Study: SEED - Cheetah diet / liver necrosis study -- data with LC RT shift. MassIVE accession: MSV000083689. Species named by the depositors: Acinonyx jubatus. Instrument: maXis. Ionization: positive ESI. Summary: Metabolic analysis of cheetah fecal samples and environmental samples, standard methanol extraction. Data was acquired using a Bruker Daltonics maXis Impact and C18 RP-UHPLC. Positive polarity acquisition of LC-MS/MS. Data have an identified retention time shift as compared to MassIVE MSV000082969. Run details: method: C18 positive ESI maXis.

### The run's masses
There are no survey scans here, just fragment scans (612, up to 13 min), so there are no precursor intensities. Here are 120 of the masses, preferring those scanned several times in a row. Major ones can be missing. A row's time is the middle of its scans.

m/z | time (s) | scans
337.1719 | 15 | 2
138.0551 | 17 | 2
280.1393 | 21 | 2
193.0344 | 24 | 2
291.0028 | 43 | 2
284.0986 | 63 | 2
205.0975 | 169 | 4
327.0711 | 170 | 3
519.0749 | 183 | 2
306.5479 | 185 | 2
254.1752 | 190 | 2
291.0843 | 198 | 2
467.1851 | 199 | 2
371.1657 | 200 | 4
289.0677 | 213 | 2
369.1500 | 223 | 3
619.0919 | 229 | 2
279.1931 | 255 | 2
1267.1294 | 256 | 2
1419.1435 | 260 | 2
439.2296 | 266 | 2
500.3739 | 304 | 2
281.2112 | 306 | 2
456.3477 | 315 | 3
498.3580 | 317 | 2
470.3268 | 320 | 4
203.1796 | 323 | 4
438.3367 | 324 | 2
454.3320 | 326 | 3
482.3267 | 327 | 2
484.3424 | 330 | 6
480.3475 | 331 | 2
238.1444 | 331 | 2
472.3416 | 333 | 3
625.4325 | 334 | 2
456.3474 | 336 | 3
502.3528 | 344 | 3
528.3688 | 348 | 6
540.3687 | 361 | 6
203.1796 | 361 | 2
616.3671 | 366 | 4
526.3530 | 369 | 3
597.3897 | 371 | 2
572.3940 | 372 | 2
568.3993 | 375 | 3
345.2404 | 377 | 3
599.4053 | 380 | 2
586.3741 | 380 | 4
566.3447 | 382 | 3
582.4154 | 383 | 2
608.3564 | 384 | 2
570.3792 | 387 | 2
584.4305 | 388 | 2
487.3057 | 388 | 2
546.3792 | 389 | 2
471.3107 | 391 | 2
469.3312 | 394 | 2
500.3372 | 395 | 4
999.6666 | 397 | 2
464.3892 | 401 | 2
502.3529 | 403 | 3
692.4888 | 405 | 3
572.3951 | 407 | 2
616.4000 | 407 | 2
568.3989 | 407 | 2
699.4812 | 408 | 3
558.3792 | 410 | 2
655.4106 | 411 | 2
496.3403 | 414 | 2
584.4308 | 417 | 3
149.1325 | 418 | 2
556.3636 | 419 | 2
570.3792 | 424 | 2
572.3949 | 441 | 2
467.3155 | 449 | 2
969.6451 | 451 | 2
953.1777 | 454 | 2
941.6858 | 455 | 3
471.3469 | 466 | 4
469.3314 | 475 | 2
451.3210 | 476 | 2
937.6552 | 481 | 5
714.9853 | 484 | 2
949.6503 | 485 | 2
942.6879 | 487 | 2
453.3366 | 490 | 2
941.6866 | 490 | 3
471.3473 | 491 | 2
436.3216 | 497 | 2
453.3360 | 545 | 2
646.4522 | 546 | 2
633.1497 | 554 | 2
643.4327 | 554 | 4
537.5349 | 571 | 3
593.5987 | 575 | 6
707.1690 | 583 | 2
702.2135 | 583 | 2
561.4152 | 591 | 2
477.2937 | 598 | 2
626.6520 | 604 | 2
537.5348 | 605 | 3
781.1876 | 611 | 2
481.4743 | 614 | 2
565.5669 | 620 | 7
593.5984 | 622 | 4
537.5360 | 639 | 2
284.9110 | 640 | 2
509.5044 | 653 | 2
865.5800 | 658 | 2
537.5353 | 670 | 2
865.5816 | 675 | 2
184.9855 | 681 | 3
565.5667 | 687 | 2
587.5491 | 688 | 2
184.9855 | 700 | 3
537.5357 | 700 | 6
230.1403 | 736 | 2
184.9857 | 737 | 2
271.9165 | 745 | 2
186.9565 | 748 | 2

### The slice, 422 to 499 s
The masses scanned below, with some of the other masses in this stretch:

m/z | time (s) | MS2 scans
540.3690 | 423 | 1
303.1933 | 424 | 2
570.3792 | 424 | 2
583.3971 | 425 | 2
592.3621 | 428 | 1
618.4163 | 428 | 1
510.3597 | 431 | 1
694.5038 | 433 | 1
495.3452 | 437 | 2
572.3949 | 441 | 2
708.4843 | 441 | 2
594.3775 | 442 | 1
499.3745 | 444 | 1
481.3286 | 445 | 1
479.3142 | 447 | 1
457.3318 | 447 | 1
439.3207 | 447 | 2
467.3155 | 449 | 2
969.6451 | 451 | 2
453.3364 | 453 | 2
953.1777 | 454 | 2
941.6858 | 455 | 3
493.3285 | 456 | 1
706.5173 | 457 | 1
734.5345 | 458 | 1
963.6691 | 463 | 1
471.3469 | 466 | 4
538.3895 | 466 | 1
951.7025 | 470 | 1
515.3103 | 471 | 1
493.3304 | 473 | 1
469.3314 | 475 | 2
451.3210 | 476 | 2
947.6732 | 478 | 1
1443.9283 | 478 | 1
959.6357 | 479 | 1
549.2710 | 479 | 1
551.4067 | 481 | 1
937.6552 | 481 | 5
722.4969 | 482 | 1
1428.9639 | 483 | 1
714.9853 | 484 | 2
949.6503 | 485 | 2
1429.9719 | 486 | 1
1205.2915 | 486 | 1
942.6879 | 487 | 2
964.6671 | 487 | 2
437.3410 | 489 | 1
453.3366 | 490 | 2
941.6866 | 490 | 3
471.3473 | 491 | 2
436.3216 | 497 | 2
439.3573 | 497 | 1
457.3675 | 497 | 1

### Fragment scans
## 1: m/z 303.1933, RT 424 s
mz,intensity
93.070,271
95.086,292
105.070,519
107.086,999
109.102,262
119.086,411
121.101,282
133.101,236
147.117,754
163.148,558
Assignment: Best ion formula, uncertain: C17H28NaO3+.
Peak formulas, by exact mass:
- 93.070: C7H9+
- 95.086: C7H11+
- 105.070: C8H9+ (C9H19NaO3 lost)
- 107.086: C8H11+ (C9H17NaO3 lost)
- 109.102: C8H13+ (C9H15NaO3 lost)
- 119.086: C9H11+ (C8H17NaO3 lost)
- 121.101: C9H13+ (C8H15NaO3 lost)
- 133.101: C10H13+ (C7H15NaO3 lost)
- 147.117: C11H15+ (C6H13NaO3 lost)
- 163.148: C12H19+ (C5H9NaO3 lost)

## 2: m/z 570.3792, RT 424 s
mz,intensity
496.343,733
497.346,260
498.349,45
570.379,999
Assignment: Best ion formula, uncertain: C34H52NO6+.
Peak formulas, by exact mass:
- 496.343: C31H46NO4+ (C3H6O2 lost)
- 570.379: precursor

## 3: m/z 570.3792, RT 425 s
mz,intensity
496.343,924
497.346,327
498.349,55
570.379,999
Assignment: Best ion formula, uncertain: C34H52NO6+.
Peak formulas, by exact mass:
- 496.343: C31H46NO4+ (C3H6O2 lost)
- 570.379: precursor

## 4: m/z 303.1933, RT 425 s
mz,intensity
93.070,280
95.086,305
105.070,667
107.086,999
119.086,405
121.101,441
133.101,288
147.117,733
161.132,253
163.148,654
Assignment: Best ion formula, uncertain: C17H28NaO3+.
Peak formulas, by exact mass:
- 93.070: C7H9+
- 95.086: C7H11+
- 105.070: C8H9+ (C9H19NaO3 lost)
- 107.086: C8H11+ (C9H17NaO3 lost)
- 119.086: C9H11+ (C8H17NaO3 lost)
- 121.101: C9H13+ (C8H15NaO3 lost)
- 133.101: C10H13+ (C7H15NaO3 lost)
- 147.117: C11H15+ (C6H13NaO3 lost)
- 161.132: C12H17+ (C5H11NaO3 lost)
- 163.148: C12H19+ (C5H9NaO3 lost)

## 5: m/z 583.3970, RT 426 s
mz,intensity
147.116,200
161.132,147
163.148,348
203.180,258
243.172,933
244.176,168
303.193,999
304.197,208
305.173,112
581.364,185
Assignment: Composition C34H56NaO6+; not identified further.
Peak formulas, by exact mass:
- 147.116: C11H15+
- 161.132: C12H17+
- 163.148: C12H19+
- 203.180: C15H23+
- 243.172: C15H24NaO+
- 303.193: C17H28NaO3+
- 305.173: C16H26NaO4+

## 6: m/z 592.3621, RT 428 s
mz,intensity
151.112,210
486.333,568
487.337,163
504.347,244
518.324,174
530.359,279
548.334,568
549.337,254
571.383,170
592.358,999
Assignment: Low-mass fragments fit 151.112 C10H15O+.

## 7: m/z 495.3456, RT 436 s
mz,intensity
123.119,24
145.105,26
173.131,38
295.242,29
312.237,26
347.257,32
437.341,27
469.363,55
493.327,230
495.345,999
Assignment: Best ion formula, uncertain: C30H48NaO4+.

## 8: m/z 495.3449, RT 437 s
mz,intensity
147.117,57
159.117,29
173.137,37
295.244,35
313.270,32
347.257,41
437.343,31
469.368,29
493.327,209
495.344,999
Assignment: Best ion formula, uncertain: C30H48NaO4+.

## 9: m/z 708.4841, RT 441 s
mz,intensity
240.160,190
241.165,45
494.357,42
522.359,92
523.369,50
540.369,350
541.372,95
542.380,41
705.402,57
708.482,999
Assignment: Not annotated.

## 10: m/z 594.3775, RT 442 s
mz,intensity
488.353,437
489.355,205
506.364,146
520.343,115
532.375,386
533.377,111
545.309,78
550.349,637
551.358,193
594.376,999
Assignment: Best ion formula, uncertain: C34H53NNaO6+.
Peak formulas, by exact mass:
- 488.353: C33H46NO2+
- 506.364: C33H48NO3+
- 532.375: C33H51NNaO3+ (CH2O3 lost)
- 550.349: C32H49NNaO5+ (C2H4O lost)
- 551.358: C32H50NNaO5+•
- 594.376: precursor

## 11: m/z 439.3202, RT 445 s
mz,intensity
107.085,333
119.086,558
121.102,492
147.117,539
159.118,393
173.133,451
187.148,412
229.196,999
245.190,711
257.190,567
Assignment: Composition C29H43O3+; not identified further.
Peak formulas, by exact mass:
- 119.086: C9H11+
- 121.102: C9H13+
- 147.117: C11H15+
- 159.118: C12H15+
- 173.133: C13H17+
- 187.148: C14H19+
- 229.196: C17H25+
- 245.190: C17H25O+ (C12H18O2 lost)
- 257.190: C18H25O+ (C11H18O2 lost)

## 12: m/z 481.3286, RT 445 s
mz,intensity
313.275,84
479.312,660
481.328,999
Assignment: Best ion formula, uncertain: C29H46NaO4+. Another ion of the same compound would help confirm this.

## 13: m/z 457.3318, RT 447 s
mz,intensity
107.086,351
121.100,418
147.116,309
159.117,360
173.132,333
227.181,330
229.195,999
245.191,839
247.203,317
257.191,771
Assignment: Composition C29H45O4+; not identified further.
Peak formulas, by exact mass:
- 107.086: C8H11+
- 121.100: C9H13+
- 147.116: C11H15+
- 159.117: C12H15+
- 227.181: C17H23+
- 229.195: C17H25+
- 245.191: C17H25O+
- 257.191: C18H25O+

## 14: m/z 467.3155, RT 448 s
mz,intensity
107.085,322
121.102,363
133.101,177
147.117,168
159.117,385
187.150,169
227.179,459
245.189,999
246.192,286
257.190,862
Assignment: Composition C30H43O4+; not identified further.
Peak formulas, by exact mass:
- 107.085: C8H11+
- 121.102: C9H13+
- 133.101: C10H13+
- 147.117: C11H15+
- 159.117: C12H15+
- 227.179: C17H23+
- 245.189: C17H25O+
- 257.190: C18H25O+

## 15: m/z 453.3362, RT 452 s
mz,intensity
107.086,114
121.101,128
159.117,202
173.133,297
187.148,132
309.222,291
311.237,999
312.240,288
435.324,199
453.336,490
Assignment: Composition C30H45O3+; not identified further.
Peak formulas, by exact mass:
- 107.086: C8H11+
- 121.101: C9H13+
- 159.117: C12H15+
- 173.133: C13H17+
- 187.148: C14H19+
- 309.222: C22H29O+ (C8H16O2 lost)
- 311.237: C22H31O+ (C8H14O2 lost)
- 435.324: C30H43O2+ (H2O lost)
- 453.336: precursor

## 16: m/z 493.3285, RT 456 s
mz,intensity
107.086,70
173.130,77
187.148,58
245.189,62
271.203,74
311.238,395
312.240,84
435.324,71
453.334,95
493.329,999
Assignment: Likely formula C30H46O4 ([M+Na]+, ion C30H46NaO4+).
Peak formulas, by exact mass:
- 107.086: C8H11+
- 187.148: C14H19+
- 245.189: C17H25O+
- 271.203: C17H28NaO+
- 311.238: C22H31O+ (C8H15NaO3 lost)
- 435.324: C28H44NaO2+ (C2H2O2 lost)
- 493.329: precursor

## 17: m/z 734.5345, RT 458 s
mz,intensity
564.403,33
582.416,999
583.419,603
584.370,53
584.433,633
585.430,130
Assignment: Candidate ion formulas, none certain: C39H77NO9P+ 0.51. Top candidate: [M+H]+ of C39H76NO9P. If C39H77NO9P+: fragments: 585.430 C33H62O6P+, 584.433 C36H58NO5+, 582.416 C29H61NO8P+.

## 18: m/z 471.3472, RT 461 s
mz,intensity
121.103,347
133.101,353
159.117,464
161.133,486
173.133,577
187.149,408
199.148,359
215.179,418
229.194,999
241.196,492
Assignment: Likely formula C30H46O4 ([M+H]+, ion C30H47O4+).
Peak formulas, by exact mass:
- 133.101: C10H13+
- 159.117: C12H15+
- 161.133: C12H17+
- 173.133: C13H17+
- 187.149: C14H19+
- 199.148: C15H19+
- 241.196: C18H25+

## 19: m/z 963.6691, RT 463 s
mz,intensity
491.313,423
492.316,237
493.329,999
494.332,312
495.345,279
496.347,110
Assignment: Comes out with scan 18, and the two masses fit one molecule, C30H46O4, as [M+H]+ there and [2M+Na]+ here. That would make the ion C60H92NaO8+.
Peak formulas, by exact mass:
- 491.313: C30H44NaO4+
- 493.329: C30H46NaO4+
- 495.345: C30H48NaO4+

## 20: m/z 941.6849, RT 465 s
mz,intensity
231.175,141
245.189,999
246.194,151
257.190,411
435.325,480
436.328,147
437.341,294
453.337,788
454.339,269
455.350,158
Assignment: Composition C60H93O8+; not identified further. This scan alone may not settle the call.
Peak formulas, by exact mass:
- 231.175: C16H23O+
- 245.189: C17H25O+
- 257.190: C18H25O+
- 435.325: C30H43O2+
- 437.341: C30H45O2+
- 453.337: C30H45O3+

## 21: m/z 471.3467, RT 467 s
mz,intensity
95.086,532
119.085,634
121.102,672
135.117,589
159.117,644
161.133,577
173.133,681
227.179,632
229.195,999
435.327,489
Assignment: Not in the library, but it fragments like Trametenolic acid (CC(C)=CCCC(C(=O)O)C1CCC2(C)C3=C(CCC12C)C1(C)CCC(O)C(C)(C)C1CC3) offset by +13.9793 = +O -H2. Formula C30H46O4, [M+H]+. The formula is firmer than the structure.
Peak formulas, by exact mass:
- 95.086: C7H11+
- 119.085: C9H11+
- 121.102: C9H13+
- 135.117: C10H15+
- 159.117: C12H15+
- 161.133: C12H17+
- 173.133: C13H17+
- 227.179: C17H23+
- 229.195: C17H25+
- 435.327: C30H43O2+ (2 H2O lost)

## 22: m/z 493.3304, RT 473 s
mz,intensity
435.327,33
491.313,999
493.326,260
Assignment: Best ion formula, uncertain: C30H46NaO4+. This scan alone may not settle the call.

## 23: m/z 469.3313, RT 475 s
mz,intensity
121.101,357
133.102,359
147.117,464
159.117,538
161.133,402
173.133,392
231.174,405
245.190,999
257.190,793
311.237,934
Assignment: Composition C30H45O4+; not identified further.
Peak formulas, by exact mass:
- 121.101: C9H13+
- 133.102: C10H13+
- 147.117: C11H15+
- 159.117: C12H15+
- 161.133: C12H17+
- 173.133: C13H17+
- 231.174: C16H23O+
- 245.190: C17H25O+
- 257.190: C18H25O+
- 311.237: C22H31O+ (C8H14O3 lost)

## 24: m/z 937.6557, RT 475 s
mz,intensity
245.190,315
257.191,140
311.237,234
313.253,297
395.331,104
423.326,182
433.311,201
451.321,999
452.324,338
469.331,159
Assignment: Best ion formula, uncertain: C60H89O8+.
Peak formulas, by exact mass:
- 245.190: C17H25O+
- 257.191: C18H25O+
- 311.237: C22H31O+
- 313.253: C22H33O+
- 395.331: C28H43O+
- 423.326: C29H43O2+
- 433.311: C30H41O2+
- 451.321: C30H43O3+
- 469.331: C30H45O4+

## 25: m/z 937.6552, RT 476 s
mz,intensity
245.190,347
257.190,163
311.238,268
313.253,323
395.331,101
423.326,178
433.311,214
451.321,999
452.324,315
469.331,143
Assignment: Best ion formula, uncertain: C60H89O8+.
Peak formulas, by exact mass:
- 245.190: C17H25O+
- 257.190: C18H25O+
- 311.238: C22H31O+
- 313.253: C22H33O+
- 395.331: C28H43O+
- 423.326: C29H43O2+
- 433.311: C30H41O2+
- 451.321: C30H43O3+
- 469.331: C30H45O4+

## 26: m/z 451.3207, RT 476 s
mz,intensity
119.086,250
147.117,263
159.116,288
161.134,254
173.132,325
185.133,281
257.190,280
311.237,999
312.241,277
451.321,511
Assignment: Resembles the [M+H-H2O]+ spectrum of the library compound (CC(=CCCC(CO)C1CCC2(C)C3=C(CCC12C)C1(C)CCC(=O)C(C)(C)C1CC3)C(=O)O, m/z 453.3363); the precursor differs by -H2. Ion formula C30H43O3+. The formula is firmer than the structure.
Peak formulas, by exact mass:
- 119.086: C9H11+
- 147.117: C11H15+
- 159.116: C12H15+
- 161.134: C12H17+
- 173.132: C13H17+
- 185.133: C14H17+
- 257.190: C18H25O+ (C12H18O2 lost)
- 311.237: C22H31O+ (C8H12O2 lost)
- 451.321: precursor

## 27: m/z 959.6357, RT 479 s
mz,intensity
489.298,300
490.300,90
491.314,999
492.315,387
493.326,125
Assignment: Best ion formula, uncertain: C60H88NaO8+. This scan alone may not settle the call.

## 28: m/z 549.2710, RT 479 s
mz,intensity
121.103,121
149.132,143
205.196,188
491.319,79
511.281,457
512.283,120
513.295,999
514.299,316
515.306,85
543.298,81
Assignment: Losses from the precursor: HCl to 513.295. Low-mass fragments fit 149.132 C11H17+.

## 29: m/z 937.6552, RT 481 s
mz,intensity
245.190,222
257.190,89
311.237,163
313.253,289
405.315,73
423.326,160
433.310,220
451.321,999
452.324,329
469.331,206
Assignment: Best ion formula, uncertain: C60H89O8+.
Peak formulas, by exact mass:
- 245.190: C17H25O+
- 257.190: C18H25O+
- 311.237: C22H31O+
- 313.253: C22H33O+
- 405.315: C29H41O+
- 423.326: C29H43O2+
- 433.310: C30H41O2+
- 451.321: C30H43O3+
- 469.331: C30H45O4+

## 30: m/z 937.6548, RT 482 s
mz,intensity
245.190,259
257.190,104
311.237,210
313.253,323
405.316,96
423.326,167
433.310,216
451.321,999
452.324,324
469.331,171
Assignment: Best ion formula, uncertain: C60H89O8+.
Peak formulas, by exact mass:
- 245.190: C17H25O+
- 257.190: C18H25O+
- 311.237: C22H31O+
- 313.253: C22H33O+
- 405.316: C29H41O+
- 423.326: C29H43O2+
- 433.310: C30H41O2+
- 451.321: C30H43O3+
- 469.331: C30H45O4+

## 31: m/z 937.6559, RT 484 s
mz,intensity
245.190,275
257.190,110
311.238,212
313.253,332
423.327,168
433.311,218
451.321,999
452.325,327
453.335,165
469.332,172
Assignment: Best ion formula, uncertain: C60H89O8+.
Peak formulas, by exact mass:
- 245.190: C17H25O+
- 257.190: C18H25O+
- 311.238: C22H31O+
- 313.253: C22H33O+
- 423.327: C29H43O2+
- 433.311: C30H41O2+
- 451.321: C30H43O3+
- 453.335: C30H45O3+
- 469.332: C30H45O4+

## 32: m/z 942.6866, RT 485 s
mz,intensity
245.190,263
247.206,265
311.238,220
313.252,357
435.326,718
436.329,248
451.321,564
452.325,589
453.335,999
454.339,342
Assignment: Best ion formula, uncertain: C60H93O8+. What was isolated is the M+1 isotope of that ion.

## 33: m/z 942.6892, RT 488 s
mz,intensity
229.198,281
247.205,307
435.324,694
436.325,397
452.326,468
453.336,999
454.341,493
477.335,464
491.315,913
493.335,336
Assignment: Best ion formula, uncertain: C60H93O8+. What was isolated is the M+1 isotope of that ion.

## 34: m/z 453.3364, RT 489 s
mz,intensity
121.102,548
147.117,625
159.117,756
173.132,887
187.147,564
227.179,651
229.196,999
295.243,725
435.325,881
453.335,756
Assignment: Composition C30H45O3+; not identified further.
Peak formulas, by exact mass:
- 121.102: C9H13+
- 147.117: C11H15+
- 159.117: C12H15+
- 173.132: C13H17+
- 187.147: C14H19+
- 229.196: C17H25+
- 295.243: C22H31+ (C8H14O3 lost)
- 435.325: C30H43O2+ (H2O lost)
- 453.335: precursor

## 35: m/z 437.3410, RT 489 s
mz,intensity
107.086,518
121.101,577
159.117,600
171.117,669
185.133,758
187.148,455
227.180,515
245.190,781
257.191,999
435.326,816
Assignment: Composition C30H45O2+; not identified further.
Structure candidates for C30H46O3 [M+H-H2O]+, most likely first:
- 9% Elemonic acid, CC(C)=CCCC(C(=O)O)C1CCC2(C)C3=C(CCC12C)C1(C)CCC(=O)C(C)(C)C1CC3
- 3% Anwuweizonic acid, CC(=CCCC(C)C1CCC2(C)C3=C(CCC12C)C1(C)CCC(=O)C(C)(C)C1CC3)C(=O)O
- 88% not listed
Peak formulas, by exact mass:
- 107.086: C8H11+
- 121.101: C9H13+
- 159.117: C12H15+
- 171.117: C13H15+
- 185.133: C14H17+
- 187.148: C14H19+
- 227.180: C17H23+
- 245.190: C17H25O+ (C13H20O lost)
- 257.191: C18H25O+ (C12H20O lost)

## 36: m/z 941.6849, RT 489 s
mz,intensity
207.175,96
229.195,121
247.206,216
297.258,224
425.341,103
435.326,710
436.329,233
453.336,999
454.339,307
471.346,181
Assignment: Best ion formula, uncertain: C60H93O8+.
Peak formulas, by exact mass:
- 207.175: C14H23O+
- 229.195: C17H25+
- 247.206: C17H27O+
- 297.258: C22H33+
- 425.341: C29H45O2+
- 435.326: C30H43O2+
- 453.336: C30H45O3+
- 471.346: C30H47O4+

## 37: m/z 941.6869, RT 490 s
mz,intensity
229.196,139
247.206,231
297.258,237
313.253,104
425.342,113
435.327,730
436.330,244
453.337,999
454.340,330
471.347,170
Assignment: Best ion formula, uncertain: C60H93O8+.
Peak formulas, by exact mass:
- 229.196: C17H25+
- 247.206: C17H27O+
- 297.258: C22H33+
- 313.253: C22H33O+
- 425.342: C29H45O2+
- 435.327: C30H43O2+
- 453.337: C30H45O3+
- 471.347: C30H47O4+

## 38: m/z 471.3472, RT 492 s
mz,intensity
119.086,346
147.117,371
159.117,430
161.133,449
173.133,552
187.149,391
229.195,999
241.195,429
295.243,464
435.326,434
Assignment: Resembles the [M+H]+ spectrum of Trametenolic acid (CC(C)=CCCC(C(=O)O)C1CCC2(C)C3=C(CCC12C)C1(C)CCC(O)C(C)(C)C1CC3, m/z 457.3676); the precursor differs by +O -H2. Likely C30H46O4, observed as [M+H]+. Likely change: CH2 oxidized to a carbonyl. Treat the relationship as a lead only.
Peak formulas, by exact mass:
- 119.086: C9H11+
- 147.117: C11H15+
- 159.117: C12H15+
- 161.133: C12H17+
- 173.133: C13H17+
- 187.149: C14H19+
- 229.195: C17H25+
- 241.195: C18H25+
- 295.243: C22H31+ (C8H16O4 lost)
- 435.326: C30H43O2+ (2 H2O lost)

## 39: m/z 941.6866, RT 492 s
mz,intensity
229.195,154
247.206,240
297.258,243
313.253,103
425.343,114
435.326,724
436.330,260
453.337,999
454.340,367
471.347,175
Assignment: Best ion formula, uncertain: C60H93O8+.
Peak formulas, by exact mass:
- 229.195: C17H25+
- 247.206: C17H27O+
- 297.258: C22H33+
- 313.253: C22H33O+
- 425.343: C29H45O2+
- 435.326: C30H43O2+
- 453.337: C30H45O3+
- 471.347: C30H47O4+

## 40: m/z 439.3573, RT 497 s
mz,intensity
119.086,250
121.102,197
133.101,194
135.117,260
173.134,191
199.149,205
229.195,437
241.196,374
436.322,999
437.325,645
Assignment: Composition C30H47O2+; not identified further.
Peak formulas, by exact mass:
- 119.086: C9H11+
- 121.102: C9H13+
- 133.101: C10H13+
- 135.117: C10H15+
- 199.149: C15H19+
- 229.195: C17H25+
- 241.196: C18H25+ (C12H22O2 lost)

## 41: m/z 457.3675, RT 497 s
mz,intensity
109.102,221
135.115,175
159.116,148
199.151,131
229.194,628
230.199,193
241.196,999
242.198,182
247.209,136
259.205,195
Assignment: Composition C30H49O3+; not identified further. Another ion of the same compound would help confirm this.

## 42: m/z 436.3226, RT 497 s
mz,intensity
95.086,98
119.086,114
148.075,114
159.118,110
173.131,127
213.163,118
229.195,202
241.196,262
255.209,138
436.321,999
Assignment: Low-mass fragments fit 119.086 C9H11+, 95.086 C7H11+.

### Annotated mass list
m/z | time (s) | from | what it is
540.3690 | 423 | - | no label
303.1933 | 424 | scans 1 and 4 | tentatively C17H28NaO3+
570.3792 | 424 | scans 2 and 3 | tentatively C34H52NO6+
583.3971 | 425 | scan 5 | C34H56NaO6+
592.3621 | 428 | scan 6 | no label
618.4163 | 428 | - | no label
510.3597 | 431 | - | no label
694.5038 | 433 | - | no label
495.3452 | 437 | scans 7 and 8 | tentatively C30H48NaO4+
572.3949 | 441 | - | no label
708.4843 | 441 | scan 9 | no label
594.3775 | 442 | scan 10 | tentatively C34H53NNaO6+
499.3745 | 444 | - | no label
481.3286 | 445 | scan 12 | tentatively C29H46NaO4+
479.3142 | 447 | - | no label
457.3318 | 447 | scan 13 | C29H45O4+
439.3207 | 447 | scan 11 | C29H43O3+
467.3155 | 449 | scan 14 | C30H43O4+
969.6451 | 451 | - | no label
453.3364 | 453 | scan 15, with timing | probably [M+H-H2O]+ of the molecule that gives 493.3285 (C30H46O4)
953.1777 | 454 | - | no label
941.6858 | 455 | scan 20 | probably C60H93O8+
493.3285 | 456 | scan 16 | probably C30H46O4 [M+Na]+
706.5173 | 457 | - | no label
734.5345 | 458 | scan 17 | no label
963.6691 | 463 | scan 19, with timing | probably [2M+Na]+ of the molecule that gives 471.3469 (C30H46O4)
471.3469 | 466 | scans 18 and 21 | probably C30H46O4 [M+H]+
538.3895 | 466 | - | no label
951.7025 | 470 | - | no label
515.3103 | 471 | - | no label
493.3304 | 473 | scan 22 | tentatively C30H46NaO4+
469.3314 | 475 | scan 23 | C30H45O4+
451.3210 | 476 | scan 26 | C30H43O3+
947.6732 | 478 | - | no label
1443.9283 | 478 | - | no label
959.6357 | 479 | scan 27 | tentatively C60H88NaO8+
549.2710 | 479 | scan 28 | no label
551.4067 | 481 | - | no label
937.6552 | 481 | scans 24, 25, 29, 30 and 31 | tentatively C60H89O8+
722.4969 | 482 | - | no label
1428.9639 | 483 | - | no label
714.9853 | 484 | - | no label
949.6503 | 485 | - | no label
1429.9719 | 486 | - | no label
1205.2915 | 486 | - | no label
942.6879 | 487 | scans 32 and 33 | perhaps an isotope peak of C60H93O8+
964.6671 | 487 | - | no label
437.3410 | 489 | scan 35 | C30H45O2+
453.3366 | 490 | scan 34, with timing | probably [M+H-H2O]+ of the molecule that gives 471.3473 (C30H46O4)
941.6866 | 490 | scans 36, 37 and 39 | tentatively C60H93O8+
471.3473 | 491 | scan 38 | probably C30H46O4 [M+H]+
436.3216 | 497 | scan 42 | no label
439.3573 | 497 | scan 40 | C30H47O2+
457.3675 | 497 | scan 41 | probably C30H49O3+

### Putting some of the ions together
- At 456 s, 2 masses probably come from one molecule, C30H46O4: 493.3285 [M+Na]+ and 453.3364 [M+H-H2O]+.
- At 466 s, 2 masses probably come from one molecule, C30H46O4: 471.3469 [M+H]+ and 963.6691 [2M+Na]+.
- At 491 s, 2 masses probably come from one molecule, C30H46O4: 471.3473 [M+H]+ and 453.3366 [M+H-H2O]+.